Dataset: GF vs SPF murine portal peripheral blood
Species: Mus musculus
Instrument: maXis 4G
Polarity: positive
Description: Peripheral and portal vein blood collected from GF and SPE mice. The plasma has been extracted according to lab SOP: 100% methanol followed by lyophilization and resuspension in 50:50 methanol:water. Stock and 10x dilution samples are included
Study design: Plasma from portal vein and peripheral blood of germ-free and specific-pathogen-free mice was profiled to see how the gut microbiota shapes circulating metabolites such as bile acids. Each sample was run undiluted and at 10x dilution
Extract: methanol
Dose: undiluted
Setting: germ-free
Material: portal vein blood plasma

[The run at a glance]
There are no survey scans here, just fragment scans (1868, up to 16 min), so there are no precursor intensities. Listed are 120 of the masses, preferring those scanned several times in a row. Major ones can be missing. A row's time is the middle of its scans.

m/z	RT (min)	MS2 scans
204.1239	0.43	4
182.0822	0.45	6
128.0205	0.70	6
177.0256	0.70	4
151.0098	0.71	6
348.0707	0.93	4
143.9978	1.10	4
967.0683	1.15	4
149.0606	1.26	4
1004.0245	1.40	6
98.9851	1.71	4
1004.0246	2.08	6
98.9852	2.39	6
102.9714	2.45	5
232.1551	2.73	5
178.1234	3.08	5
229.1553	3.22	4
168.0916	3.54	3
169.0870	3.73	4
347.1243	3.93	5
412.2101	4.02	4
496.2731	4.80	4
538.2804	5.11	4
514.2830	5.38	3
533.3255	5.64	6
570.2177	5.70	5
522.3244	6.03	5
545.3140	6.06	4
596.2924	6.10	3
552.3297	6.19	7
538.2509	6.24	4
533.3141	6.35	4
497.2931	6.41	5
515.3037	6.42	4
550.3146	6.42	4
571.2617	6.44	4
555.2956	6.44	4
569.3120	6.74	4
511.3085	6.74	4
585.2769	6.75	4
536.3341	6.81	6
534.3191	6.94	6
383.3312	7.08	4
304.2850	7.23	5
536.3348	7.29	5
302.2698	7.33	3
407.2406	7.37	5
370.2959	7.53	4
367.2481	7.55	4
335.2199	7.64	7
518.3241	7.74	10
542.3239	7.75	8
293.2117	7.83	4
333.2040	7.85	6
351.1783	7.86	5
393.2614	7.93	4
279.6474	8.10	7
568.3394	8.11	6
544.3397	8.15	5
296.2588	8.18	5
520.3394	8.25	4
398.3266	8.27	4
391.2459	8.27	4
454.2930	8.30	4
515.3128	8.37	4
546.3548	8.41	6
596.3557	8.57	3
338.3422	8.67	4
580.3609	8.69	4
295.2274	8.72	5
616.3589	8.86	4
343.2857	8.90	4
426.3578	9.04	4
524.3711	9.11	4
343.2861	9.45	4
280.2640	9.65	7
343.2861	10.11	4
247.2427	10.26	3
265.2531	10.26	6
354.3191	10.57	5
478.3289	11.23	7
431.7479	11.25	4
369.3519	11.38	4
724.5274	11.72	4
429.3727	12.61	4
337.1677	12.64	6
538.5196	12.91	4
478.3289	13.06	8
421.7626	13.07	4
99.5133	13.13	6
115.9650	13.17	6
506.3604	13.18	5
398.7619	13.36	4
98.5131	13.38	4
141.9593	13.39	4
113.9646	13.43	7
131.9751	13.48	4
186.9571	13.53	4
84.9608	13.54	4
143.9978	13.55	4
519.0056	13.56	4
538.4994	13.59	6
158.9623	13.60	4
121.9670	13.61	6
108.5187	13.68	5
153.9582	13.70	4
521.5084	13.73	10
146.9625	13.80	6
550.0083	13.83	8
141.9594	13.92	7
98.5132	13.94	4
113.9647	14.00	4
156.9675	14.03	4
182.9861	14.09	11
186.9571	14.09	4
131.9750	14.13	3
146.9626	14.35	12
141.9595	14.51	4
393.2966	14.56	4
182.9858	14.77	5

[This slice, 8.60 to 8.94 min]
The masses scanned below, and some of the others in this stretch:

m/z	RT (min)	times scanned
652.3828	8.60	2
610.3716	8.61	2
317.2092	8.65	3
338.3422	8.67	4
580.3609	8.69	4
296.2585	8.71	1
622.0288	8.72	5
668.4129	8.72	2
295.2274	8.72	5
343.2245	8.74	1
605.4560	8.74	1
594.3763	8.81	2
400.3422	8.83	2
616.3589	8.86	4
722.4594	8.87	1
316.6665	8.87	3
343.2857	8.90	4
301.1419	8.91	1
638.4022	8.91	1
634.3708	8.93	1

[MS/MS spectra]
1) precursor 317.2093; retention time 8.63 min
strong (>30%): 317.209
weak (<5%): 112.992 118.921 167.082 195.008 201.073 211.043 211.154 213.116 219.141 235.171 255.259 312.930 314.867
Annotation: Ion formula probably C18H30NaO3+. This ion alone may not settle the call.

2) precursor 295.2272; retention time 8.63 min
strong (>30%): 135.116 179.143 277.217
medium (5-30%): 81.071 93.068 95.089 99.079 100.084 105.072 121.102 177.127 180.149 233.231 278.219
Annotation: Ion formula probably C18H31O3+. A better scan would help confirm this.

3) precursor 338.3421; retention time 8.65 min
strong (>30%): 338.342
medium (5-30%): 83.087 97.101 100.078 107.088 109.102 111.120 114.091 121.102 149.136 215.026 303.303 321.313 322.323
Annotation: A weak lead: FA 22:1 amide, C22H43NO, [M+H]+.

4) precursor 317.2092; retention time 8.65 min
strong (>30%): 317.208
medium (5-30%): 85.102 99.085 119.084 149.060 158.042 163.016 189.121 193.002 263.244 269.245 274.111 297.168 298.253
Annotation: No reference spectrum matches. Formula: undetermined. Low-mass fragments fit 85.102 C6H13+.

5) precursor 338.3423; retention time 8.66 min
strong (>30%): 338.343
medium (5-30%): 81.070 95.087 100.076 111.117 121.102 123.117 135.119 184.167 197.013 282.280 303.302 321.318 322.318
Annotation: Ion formula probably C22H44NO+.

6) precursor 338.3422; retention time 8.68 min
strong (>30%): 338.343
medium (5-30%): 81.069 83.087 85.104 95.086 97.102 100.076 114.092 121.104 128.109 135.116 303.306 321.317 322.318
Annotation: The ion is C22H44NO+.
Peak assignments:
81.069: C6H9+
95.086: C7H11+
97.102: C7H13+
100.076: C5H10NO+
114.092: C6H12NO+
303.306: C22H39+ (H2O + NH3 lost)
321.317: C22H41O+ (NH3 lost)
338.343: precursor

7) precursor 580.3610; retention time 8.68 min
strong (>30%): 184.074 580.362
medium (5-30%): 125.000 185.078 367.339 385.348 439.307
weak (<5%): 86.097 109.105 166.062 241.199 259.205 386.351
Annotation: A weak lead: PC 20:1;O, C28H54NO9P, [M+H]+.
Peak assignments:
125.000: C2H6O4P+
184.074: C5H15NO4P+
385.348: C27H45O+
439.307: C25H43O6+
580.362: precursor

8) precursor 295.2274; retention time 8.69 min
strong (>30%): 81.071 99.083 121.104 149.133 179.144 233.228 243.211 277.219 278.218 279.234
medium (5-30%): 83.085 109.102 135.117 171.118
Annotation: The ion is C18H31O3+.

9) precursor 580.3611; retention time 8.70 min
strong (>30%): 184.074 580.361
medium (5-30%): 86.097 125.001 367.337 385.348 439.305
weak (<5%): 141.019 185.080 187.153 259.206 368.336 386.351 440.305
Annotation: A weak lead: PC 20:1;O, C28H54NO9P, [M+H]+.
Peak assignments:
86.097: C5H12N+
125.001: C2H6O4P+
184.074: C5H15NO4P+
367.337: C27H43+
385.348: C27H45O+
580.361: precursor

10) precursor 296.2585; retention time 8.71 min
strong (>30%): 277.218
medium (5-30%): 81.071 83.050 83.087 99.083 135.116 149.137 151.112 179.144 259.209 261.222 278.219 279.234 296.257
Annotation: Ion formula probably C18H34NO2+. Much of the strong signal is not assigned to this ion.

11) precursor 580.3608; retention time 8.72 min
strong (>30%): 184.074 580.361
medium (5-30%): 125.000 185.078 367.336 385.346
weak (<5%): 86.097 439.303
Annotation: A weak lead: PC 20:1;O, C28H54NO9P, [M+H]+.
Peak assignments:
125.000: C2H6O4P+
184.074: C5H15NO4P+
580.361: precursor

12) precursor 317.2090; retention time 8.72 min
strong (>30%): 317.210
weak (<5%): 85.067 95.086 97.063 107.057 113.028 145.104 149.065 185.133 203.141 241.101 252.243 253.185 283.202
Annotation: The ion is C18H30NaO3+. This ion alone may not settle the call.

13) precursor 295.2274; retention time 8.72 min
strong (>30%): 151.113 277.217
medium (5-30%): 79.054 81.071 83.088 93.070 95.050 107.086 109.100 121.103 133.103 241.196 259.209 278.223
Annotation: A weak lead: FA 18:3;O, C18H30O3, [M+H]+.
Peak assignments:
79.054: C6H7+
81.071: C6H9+
93.070: C7H9+
95.050: C6H7O+
107.086: C8H11+
151.113: C10H15O+
241.196: C18H25+ (3 H2O lost)
277.217: C18H29O2+ (H2O lost)

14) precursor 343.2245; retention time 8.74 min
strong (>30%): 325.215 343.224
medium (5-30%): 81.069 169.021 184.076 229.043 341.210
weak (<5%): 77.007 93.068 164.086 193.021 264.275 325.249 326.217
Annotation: Ion formula probably C20H32NaO3+.

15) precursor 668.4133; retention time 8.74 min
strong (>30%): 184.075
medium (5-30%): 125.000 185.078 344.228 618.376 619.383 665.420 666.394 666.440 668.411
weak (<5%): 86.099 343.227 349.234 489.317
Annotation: Ion formula probably C32H63NO11P+. This ion alone may not settle the call.
Peak assignments:
125.000: C2H6O4P+
184.075: C5H15NO4P+
343.227: C22H31O3+
668.411: precursor

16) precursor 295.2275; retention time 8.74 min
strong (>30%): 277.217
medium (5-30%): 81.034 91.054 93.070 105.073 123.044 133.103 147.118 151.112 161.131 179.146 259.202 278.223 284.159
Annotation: Ion C18H31O3+, likely [M+H]+ of C18H30O3; structure open. A better scan would help confirm this.
Peak assignments:
81.034: C5H5O+
91.054: C7H7+
93.070: C7H9+
123.044: C7H7O2+
133.103: C10H13+
147.118: C11H15+
151.112: C10H15O+
277.217: C18H29O2+ (H2O lost)

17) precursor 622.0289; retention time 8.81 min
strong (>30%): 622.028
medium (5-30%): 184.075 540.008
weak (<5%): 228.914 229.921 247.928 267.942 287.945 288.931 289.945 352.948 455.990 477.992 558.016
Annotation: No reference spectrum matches. Formula: undetermined. Neutral losses: CH2O2 + H2O to 558.016.

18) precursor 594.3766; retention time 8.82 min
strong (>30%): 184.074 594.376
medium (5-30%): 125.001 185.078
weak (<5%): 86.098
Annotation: A weak lead: PC 21:1;O, C29H56NO9P, [M+H]+.
Peak assignments:
125.001: C2H6O4P+
184.074: C5H15NO4P+
594.376: precursor

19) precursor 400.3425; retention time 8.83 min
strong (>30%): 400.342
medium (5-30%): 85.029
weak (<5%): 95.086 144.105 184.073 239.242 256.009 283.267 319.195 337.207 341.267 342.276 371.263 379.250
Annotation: The ion is C23H46NO4+. Class: Fatty Acyls. A better scan would help confirm this.
Peak assignments:
85.029: C4H5O2+
400.342: precursor

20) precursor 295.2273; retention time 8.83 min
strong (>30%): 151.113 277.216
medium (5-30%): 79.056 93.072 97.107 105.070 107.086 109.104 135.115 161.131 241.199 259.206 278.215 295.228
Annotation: Ion formula probably C18H31O3+.

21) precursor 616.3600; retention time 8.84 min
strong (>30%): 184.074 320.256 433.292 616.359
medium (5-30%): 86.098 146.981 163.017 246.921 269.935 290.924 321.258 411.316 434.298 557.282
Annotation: Elutes with scan 18, and together they fit one molecule, C29H56NO9P, as [M+H]+ there and [M+Na]+ here. So this ion is probably C29H56NNaO9P+.

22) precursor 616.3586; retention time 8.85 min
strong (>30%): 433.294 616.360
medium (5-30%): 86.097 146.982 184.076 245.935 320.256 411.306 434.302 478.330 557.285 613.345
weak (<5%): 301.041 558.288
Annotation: Appears at about the same time as scan 18, and together they fit one molecule, C29H56NO9P, as [M+H]+ there and [M+Na]+ here. Probably PC 21:1;O, C29H56NO9P, as [M+Na]+.
Peak assignments:
86.097: C5H12N+
146.982: C2H5NaO4P+
184.076: C12H10NO+
433.294: C24H42NaO5+
434.302: C20H46NNaO5P+
616.360: precursor

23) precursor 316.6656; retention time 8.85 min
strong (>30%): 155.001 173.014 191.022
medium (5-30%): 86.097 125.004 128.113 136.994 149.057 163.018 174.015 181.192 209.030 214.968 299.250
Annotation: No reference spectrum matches. Formula: undetermined.

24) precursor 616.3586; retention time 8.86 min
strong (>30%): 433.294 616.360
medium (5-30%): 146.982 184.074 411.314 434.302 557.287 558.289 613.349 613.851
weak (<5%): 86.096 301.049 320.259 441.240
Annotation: Appears at about the same time as scan 18, and together they fit one molecule, C29H56NO9P, as [M+H]+ there and [M+Na]+ here. Probably PC 21:1;O, C29H56NO9P, as [M+Na]+.
Peak assignments:
146.982: C2H5NaO4P+
320.259: C20H34NO2+
411.314: C27H41NO2+•
433.294: C24H42NaO5+
434.302: C20H46NNaO5P+
441.240: C21H39NaO6P+
557.287: C26H47NaO9P+ (C3H9N lost)
616.360: precursor

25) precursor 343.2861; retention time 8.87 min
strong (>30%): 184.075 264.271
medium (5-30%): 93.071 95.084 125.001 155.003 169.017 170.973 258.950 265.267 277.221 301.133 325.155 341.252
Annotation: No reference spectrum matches. Formula: undetermined. Low-mass fragments fit 93.071 C7H9+.

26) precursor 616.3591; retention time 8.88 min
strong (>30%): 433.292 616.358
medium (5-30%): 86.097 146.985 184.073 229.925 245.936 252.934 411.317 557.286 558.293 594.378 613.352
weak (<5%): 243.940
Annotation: Elutes with scan 18, and together they fit one molecule, C29H56NO9P, as [M+H]+ there and [M+Na]+ here. So this ion is probably C29H56NNaO9P+.

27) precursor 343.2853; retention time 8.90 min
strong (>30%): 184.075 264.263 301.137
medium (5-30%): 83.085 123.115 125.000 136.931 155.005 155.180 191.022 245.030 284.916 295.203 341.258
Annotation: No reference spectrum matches. Formula: undetermined. Low-mass fragments fit 155.180 C11H23+.

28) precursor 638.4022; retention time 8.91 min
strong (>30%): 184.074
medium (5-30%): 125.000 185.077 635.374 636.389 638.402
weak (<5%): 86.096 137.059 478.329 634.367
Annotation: A weak lead: PC 23:1;O2, C31H60NO10P, [M+H]+.
Peak assignments:
125.000: C2H6O4P+
184.074: C5H15NO4P+
638.402: precursor

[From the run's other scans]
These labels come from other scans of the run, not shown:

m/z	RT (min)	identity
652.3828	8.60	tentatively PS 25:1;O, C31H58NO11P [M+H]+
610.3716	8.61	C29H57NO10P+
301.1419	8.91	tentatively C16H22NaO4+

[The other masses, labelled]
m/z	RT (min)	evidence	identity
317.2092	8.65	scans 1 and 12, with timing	probably [M+Na]+ of the molecule that gives 295.2274 (tentatively FA 18:3;O)
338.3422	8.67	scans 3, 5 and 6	tentatively FA 22:1 amide, C22H43NO [M+H]+, usually a lab contaminant
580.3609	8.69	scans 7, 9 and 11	tentatively PC 20:1;O, C28H54NO9P [M+H]+
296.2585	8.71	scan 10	tentatively C18H34NO2+ (the spectrum may be mixed)
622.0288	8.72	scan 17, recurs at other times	unassigned (perhaps background, or a peak's tail)
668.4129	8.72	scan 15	tentatively C32H63NO11P+
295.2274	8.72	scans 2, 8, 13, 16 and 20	tentatively FA 18:3;O, C18H30O3 [M+H]+
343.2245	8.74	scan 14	tentatively C20H32NaO3+
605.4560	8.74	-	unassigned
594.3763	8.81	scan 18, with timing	probably [M+H]+ of the molecule that gives 616.3589 (likely PC 21:1;O)
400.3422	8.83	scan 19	probably C23H46NO4+
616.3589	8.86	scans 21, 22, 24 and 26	likely PC 21:1;O, C29H56NO9P [M+Na]+
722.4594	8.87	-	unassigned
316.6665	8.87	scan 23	unassigned
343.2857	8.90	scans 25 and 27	unassigned
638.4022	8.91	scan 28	tentatively PC 23:1;O2, C31H60NO10P [M+H]+
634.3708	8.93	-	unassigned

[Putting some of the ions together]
- At 8.72 min, 2 masses probably come from one molecule, tentatively FA 18:3;O (C18H30O3): 295.2274 [M+H]+ and 317.2092 [M+Na]+.
- At 8.86 min, 2 masses probably come from one molecule, likely PC 21:1;O (C29H56NO9P): 616.3589 [M+Na]+ and 594.3763 [M+H]+.